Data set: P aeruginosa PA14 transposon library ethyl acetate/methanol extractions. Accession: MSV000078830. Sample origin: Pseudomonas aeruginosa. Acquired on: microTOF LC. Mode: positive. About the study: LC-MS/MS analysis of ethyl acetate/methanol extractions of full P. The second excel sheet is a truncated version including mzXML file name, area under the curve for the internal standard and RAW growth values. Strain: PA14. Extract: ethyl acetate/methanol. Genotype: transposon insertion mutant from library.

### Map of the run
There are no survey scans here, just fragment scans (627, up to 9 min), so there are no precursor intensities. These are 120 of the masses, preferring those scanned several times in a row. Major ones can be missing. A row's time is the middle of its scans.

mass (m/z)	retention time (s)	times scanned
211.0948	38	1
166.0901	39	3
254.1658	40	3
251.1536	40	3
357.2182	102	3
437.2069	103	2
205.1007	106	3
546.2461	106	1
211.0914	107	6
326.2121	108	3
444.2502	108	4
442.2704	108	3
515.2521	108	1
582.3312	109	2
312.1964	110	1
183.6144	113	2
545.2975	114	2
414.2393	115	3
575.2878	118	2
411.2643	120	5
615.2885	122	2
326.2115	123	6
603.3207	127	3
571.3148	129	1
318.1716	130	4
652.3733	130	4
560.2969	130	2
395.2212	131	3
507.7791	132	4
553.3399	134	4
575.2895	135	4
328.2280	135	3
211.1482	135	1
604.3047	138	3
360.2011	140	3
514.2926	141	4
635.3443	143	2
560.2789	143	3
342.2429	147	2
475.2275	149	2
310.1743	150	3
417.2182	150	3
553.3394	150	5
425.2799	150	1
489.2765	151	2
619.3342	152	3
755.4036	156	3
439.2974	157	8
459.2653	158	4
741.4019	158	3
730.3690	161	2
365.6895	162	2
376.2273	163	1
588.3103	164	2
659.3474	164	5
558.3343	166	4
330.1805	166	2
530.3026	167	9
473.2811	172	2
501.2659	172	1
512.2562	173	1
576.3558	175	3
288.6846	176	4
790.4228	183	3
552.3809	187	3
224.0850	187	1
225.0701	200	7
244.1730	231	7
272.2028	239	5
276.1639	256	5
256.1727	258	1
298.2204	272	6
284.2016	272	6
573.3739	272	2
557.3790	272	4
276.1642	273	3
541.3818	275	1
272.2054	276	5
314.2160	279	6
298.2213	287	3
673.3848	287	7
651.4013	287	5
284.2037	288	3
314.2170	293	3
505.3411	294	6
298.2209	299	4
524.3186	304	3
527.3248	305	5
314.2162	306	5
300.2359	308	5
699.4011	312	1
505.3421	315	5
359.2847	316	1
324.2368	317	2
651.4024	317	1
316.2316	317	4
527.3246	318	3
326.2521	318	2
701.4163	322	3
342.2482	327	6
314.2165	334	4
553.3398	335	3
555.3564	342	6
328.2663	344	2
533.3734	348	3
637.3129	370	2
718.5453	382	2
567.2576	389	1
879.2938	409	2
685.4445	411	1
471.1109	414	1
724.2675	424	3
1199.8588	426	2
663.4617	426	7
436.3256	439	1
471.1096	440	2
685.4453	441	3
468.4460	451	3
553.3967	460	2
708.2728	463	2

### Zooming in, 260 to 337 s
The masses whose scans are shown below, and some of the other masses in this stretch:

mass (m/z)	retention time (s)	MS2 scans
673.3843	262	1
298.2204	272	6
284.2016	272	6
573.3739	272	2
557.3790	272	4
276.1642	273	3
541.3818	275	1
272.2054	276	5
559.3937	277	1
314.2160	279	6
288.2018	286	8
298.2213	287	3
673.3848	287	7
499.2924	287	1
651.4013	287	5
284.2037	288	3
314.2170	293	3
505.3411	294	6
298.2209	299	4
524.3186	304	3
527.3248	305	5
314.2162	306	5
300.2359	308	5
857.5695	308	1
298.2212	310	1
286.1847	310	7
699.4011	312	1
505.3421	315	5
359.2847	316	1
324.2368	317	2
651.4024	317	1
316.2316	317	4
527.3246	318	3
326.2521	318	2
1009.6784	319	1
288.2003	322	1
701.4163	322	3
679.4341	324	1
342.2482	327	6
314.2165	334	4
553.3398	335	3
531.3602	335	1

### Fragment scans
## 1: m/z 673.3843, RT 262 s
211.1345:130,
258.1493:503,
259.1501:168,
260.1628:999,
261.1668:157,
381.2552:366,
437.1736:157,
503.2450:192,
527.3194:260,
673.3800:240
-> Likely formula C32H58O13 ([M+Na]+, ion C32H58NaO13+). This scan alone may not settle the call.
Assigned peaks:
  211.1345 C12H19O3+
  527.3194 C26H48NaO9+
  673.3800 C32H58NaO13+ precursor
Possible structures for C32H58O13 [M+Na]+ (probability):
  Rha-Rha-C10-C10, CCCCCCCC(CC(=O)O)OC(=O)CC(CCCCCCC)OC1OC(C)C(O)C(O)C1OC1OC(C)C(O)C(O)C1O (0.47)
  CCCCCCCC(CC(=O)O)OC(=O)CC(CCCCCCC)OC1OC(C)C(O)C(OC2OC(C)C(O)C(O)C2O)C1O (0.04)
  CCCCCCCC(CC(=O)O)OC(=O)CC(CCCCCCC)OC1(OC2OC(C)C(O)C(O)C2O)COC(C)C(O)C1O (0.04)
  CCCCCC(C)C(CC(=O)O)OC(=O)CC(OC1OC(C)C(O)C(O)C1OC1OC(C)C(O)C(O)C1O)C(C)CCCCC (0.03)
  something else (0.42)

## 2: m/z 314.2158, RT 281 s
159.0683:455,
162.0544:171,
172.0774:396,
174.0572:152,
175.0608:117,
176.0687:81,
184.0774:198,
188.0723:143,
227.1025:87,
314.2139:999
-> Ion formula probably C20H28NO2+.
Assigned peaks:
  162.0544 C9H8NO2+
  172.0774 C11H10NO+
  176.0687 C10H10NO2+
  184.0774 C12H10NO+
  188.0723 C11H10NO2+
  314.2139 C20H28NO2+ precursor

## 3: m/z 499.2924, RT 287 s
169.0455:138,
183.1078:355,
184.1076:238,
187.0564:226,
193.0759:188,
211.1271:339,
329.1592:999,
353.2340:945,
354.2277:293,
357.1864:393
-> Likely formula C24H44O9 ([M+Na]+, ion C24H44NaO9+). This scan alone may not settle the call.
Assigned peaks:
  169.0455 C6H10NaO4+
  187.0564 C6H12NaO5+
  357.1864 C16H30NaO7+
Possible structures for C24H44O9 [M+Na]+ (probability):
  CCCCCCCC(CC(=O)O)OC(=O)CC(CCCCC)OC1OC(C)C(O)C(O)C1O (0.22)
  something else (0.78)

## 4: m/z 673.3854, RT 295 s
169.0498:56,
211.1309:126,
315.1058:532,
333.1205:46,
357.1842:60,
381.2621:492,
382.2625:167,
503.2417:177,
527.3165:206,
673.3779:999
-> [M+Na]+ of C32H58O13; a weak lead is Rha-Rha-C10-C10, CCCCCCCC(CC(=O)O)OC(=O)CC(CCCCCCC)OC1OC(C)C(O)C(O)C1OC1OC(C)C(O)C(O)C1O or something close to it. Likely class: Fatty Acyls.
Assigned peaks:
  169.0498 C8H9O4+
  333.1205 C14H21O9+
  503.2417 C22H40NaO11+
  527.3165 C26H48NaO9+
  673.3779 C32H58NaO13+ precursor

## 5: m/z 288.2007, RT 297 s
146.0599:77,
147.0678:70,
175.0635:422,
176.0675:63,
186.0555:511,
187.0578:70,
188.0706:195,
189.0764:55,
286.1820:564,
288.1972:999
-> Probably not a sample metabolite as such: calcium adduct ion, CaC17H30N+.

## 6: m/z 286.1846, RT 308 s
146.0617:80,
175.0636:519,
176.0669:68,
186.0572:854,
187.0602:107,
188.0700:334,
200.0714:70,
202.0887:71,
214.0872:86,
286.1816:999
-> Probably not a sample metabolite as such: calcium adduct ion, CaC15H29NNa+.

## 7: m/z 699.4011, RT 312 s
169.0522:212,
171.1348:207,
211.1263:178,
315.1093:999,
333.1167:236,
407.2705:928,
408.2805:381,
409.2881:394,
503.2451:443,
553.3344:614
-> Ion formula probably C34H60NaO13+. This scan alone may not settle the call.
Assigned peaks:
  315.1093 C14H19O8+
  409.2881 C22H42NaO5+
  553.3344 C28H50NaO9+

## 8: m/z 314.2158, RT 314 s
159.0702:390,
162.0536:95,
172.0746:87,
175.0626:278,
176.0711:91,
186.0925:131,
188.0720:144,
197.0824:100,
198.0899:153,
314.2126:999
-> Likely formula C20H27NO2 ([M+H]+, ion C20H28NO2+). Likely class: Quinolines and derivatives. This scan alone may not settle the call.
Assigned peaks:
  162.0536 C9H8NO2+
  172.0746 C11H10NO+
  176.0711 C10H10NO2+
  186.0925 C12H12NO+
  188.0720 C11H10NO2+
  198.0899 C13H12NO+
  314.2126 C20H28NO2+ precursor

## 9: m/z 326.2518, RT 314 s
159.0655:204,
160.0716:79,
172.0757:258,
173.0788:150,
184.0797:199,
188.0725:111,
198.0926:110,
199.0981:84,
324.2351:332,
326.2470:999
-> Likely formula C22H31NO ([M+H]+, ion C22H32NO+).

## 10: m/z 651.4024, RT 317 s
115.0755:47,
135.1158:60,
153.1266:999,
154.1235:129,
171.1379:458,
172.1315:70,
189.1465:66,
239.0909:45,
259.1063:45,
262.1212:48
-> Ion formula probably C32H59O13+. This scan alone may not settle the call.
Assigned peaks:
  115.0755 C6H11O2+
  135.1158 C10H15+
  153.1266 C10H17O+
  171.1379 C10H19O2+
  189.1465 C10H21O3+
  239.0909 C12H15O5+
Possible structures for C32H58O13 [M+H]+ (probability):
  CCCCCCCC(CC(=O)O)OC(=O)CC(CCCCCCC)OC1OC(C)C(O)C(OC2OC(C)C(O)C(O)C2O)C1O (0.24)
  Rha-Rha-C10-C10, CCCCCCCC(CC(=O)O)OC(=O)CC(CCCCCCC)OC1OC(C)C(O)C(O)C1OC1OC(C)C(O)C(O)C1O (0.22)
  something else (0.54)

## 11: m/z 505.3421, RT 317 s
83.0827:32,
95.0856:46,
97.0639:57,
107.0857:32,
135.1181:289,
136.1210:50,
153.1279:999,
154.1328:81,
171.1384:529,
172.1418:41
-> [M+H]+ of C26H48O9; probably Rha-C10-C10, CCCCCCCC(CC(=O)O)OC(=O)CC(CCCCCCC)OC1OC(C)C(O)C(O)C1O or a near isomer. Likely class: Fatty Acyls.
Assigned peaks:
  95.0856 C7H11+
  97.0639 C6H9O+
  135.1181 C10H15+
  153.1279 C10H17O+
  171.1384 C10H19O2+

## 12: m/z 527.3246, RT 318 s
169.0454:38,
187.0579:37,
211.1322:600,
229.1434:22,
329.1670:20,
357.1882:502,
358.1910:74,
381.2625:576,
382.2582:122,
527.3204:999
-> Comes out with scan 11, and the two masses fit one molecule, C26H48O9, as [M+H]+ there and [M+Na]+ here. [M+Na]+ of C26H48O9; probably Rha-C10-C10, CCCCCCCC(CC(=O)O)OC(=O)CC(CCCCCCC)OC1OC(C)C(O)C(O)C1O or a near isomer. Likely class: Fatty Acyls.
Assigned peaks:
  169.0454 C6H10NaO4+
  527.3204 C26H48NaO9+ precursor

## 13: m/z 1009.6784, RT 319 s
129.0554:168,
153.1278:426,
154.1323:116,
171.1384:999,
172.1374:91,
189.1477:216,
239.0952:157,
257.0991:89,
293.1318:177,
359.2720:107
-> Elutes with scan 11, and together they fit one molecule, C26H48O9, as [M+H]+ there and [2M+H]+ here. [2M+H]+ of C26H48O9; a weak lead is Rha-C10-C10, CCCCCCCC(CC(=O)O)OC(=O)CC(CCCCCCC)OC1OC(C)C(O)C(O)C1O or something close to it. Another ion of the same compound would help confirm this.
Assigned peaks:
  129.0554 C6H9O3+
  153.1278 C10H17O+
  171.1384 C10H19O2+
  189.1477 C10H21O3+
  257.0991 C12H17O6+
  293.1318 C23H17+
  359.2720 C27H35+

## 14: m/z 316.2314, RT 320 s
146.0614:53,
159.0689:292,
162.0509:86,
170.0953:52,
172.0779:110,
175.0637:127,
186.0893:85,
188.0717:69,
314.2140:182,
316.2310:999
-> Ion formula probably C20H30NO2+.
Assigned peaks:
  146.0614 C9H8NO+
  170.0953 C12H12N+
  186.0893 C12H12NO+
  188.0717 C11H10NO2+

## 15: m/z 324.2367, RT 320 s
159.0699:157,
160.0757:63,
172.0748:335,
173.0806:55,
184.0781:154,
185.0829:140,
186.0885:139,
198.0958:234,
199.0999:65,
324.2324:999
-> Ion formula probably C22H30NO+.

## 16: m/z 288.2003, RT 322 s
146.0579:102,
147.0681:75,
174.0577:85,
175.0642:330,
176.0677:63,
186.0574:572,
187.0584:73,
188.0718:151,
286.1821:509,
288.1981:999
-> Probably not a sample metabolite as such: calcium adduct ion, CaC17H30N+.

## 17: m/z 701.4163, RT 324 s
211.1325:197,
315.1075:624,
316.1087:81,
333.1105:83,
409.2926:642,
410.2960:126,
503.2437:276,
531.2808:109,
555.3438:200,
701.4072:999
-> [M+Na]+ of C34H62O13; a weak lead is CCCCCCCCCC(CC(=O)O)OC(=O)CC(CCCCCCC)OC1OC(C)C(O)C(O)C1OC1OC(C)C(O)C(O)C1O or something close to it. Likely class: Fatty Acyls.
Assigned peaks:
  555.3438 C28H52NaO9+
  701.4072 C34H62NaO13+ precursor
Possible structures for C34H62O13 [M+Na]+ (probability):
  CCCCCCCCCC(CC(=O)O)OC(=O)CC(CCCCCCC)OC1OC(C)C(O)C(O)C1OC1OC(C)C(O)C(O)C1O (0.38)
  something else (0.62)

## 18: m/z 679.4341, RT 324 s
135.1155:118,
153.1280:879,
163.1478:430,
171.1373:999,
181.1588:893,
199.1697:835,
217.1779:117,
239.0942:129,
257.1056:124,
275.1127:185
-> Elutes with scan 17, and together they fit one molecule, C34H62O13, as [M+Na]+ there and [M+H]+ here. Without that clue: [M+H]+ of C34H62O13; a weak lead is CCCCCCCCCC(CC(=O)OC(CCCCCCC)CC(=O)O)OC1OC(C)C(O)C(O)C1OC1OC(C)C(O)C(O)C1O or something close to it. Likely class: Fatty Acyls.
Assigned peaks:
  135.1155 C10H15+
  153.1280 C10H17O+
  163.1478 C12H19+
  171.1373 C10H19O2+
  181.1588 C12H21O+
  199.1697 C12H23O2+
  217.1779 C12H25O3+
  275.1127 C12H19O7+
Possible structures for C34H62O13 [M+H]+ (probability):
  CCCCCCCCCC(CC(=O)OC(CCCCCCC)CC(=O)O)OC1OC(C)C(O)C(O)C1OC1OC(C)C(O)C(O)C1O (0.18)
  CCCCCCCCCC(CC(=O)O)OC(=O)CC(CCCCCCC)OC1OC(C)C(O)C(O)C1OC1OC(C)C(O)C(O)C1O (0.14)
  something else (0.68)

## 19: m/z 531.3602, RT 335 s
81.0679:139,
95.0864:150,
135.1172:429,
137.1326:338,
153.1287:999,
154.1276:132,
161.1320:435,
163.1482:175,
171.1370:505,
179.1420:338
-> Likely formula C28H50O9 ([M+H]+, ion C28H51O9+). This scan alone may not settle the call.
Assigned peaks:
  95.0864 C7H11+
  135.1172 C10H15+
  137.1326 C10H17+
  153.1287 C10H17O+
  161.1320 C12H17+
  163.1482 C12H19+
  171.1370 C10H19O2+
  179.1420 C12H19O+
Possible structures for C28H50O9 [M+H]+ (probability):
  CCCCC=CCCCC(CC(=O)OC(CCCCCCC)CC(=O)O)OC1OC(C)C(O)C(O)C1O (0.29)
  CCCCCCCC=CC(CC(=O)O)OC(=O)CC(CCCCCCC)OC1OC(C)C(O)C(O)C1O (in silico) (0.03)
  something else (0.68)

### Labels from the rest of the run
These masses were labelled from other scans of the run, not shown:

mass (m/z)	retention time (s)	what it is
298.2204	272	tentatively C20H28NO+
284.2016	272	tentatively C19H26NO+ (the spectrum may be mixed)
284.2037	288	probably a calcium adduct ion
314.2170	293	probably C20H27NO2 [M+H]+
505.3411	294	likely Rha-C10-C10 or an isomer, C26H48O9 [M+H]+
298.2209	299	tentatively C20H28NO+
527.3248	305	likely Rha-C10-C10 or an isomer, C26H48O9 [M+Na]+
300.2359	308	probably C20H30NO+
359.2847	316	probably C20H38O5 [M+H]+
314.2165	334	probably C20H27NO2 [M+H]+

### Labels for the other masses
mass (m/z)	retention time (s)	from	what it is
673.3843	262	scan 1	probably C32H58O13 [M+Na]+
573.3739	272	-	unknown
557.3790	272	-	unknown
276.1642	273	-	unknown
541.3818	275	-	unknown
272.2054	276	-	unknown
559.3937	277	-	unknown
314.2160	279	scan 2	tentatively C20H28NO2+
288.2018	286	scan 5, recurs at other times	probably a calcium adduct ion (perhaps background, or a peak's tail)
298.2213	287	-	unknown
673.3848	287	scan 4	tentatively Rha-Rha-C10-C10 or an isomer, C32H58O13 [M+Na]+
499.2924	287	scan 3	probably C24H44O9 [M+Na]+
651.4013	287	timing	probably [M+H]+ of the molecule that gives 673.3848 (tentatively Rha-Rha-C10-C10 or an isomer)
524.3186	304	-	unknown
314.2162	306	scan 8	probably C20H27NO2 [M+H]+
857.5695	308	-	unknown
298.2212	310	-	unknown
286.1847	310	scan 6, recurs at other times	probably a calcium adduct ion (perhaps background, or a peak's tail)
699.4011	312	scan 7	tentatively C34H60NaO13+
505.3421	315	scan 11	likely Rha-C10-C10 or an isomer, C26H48O9 [M+H]+
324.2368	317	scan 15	tentatively C22H30NO+
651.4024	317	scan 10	tentatively C32H59O13+
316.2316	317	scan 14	tentatively C20H30NO2+
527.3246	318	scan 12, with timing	probably [M+Na]+ of the molecule that gives 505.3421 (likely Rha-C10-C10 or an isomer)
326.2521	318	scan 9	probably C22H31NO [M+H]+
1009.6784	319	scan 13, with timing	probably [2M+H]+ of the molecule that gives 505.3421 (likely Rha-C10-C10 or an isomer)
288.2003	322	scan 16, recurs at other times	probably a calcium adduct ion (perhaps background, or a peak's tail)
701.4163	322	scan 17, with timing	tentatively CCCCCCCCCC(CC(=O)O)OC(=O)CC(CCCCCCC)OC1OC(C)C(O)C(O)C1OC1OC(C)C(O)C(O)C1O or an isomer, C34H62O13 [M+Na]+, though it may just be [M+Na]+ of the molecule that gives 679.4341 (C34H62O13)
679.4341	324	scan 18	tentatively CCCCCCCCCC(CC(=O)OC(CCCCCCC)CC(=O)O)OC1OC(C)C(O)C(O)C1OC1OC(C)C(O)C(O)C1O or an isomer, C34H62O13 [M+H]+
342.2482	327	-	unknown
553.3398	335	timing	probably [M+Na]+ of the molecule that gives 531.3602 (C28H50O9)
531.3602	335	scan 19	probably C28H50O9 [M+H]+

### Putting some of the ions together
- At 287 s, 2 masses probably come from one molecule, tentatively Rha-Rha-C10-C10 or an isomer (C32H58O13): 673.3848 [M+Na]+ and 651.4013 [M+H]+.
- At 315 s, 3 masses probably come from one molecule, likely Rha-C10-C10 or an isomer (C26H48O9): 505.3421 [M+H]+, 527.3246 [M+Na]+ and 1009.6784 [2M+H]+.
- At 335 s, 2 masses probably come from one molecule, C28H50O9: 531.3602 [M+H]+ and 553.3398 [M+Na]+.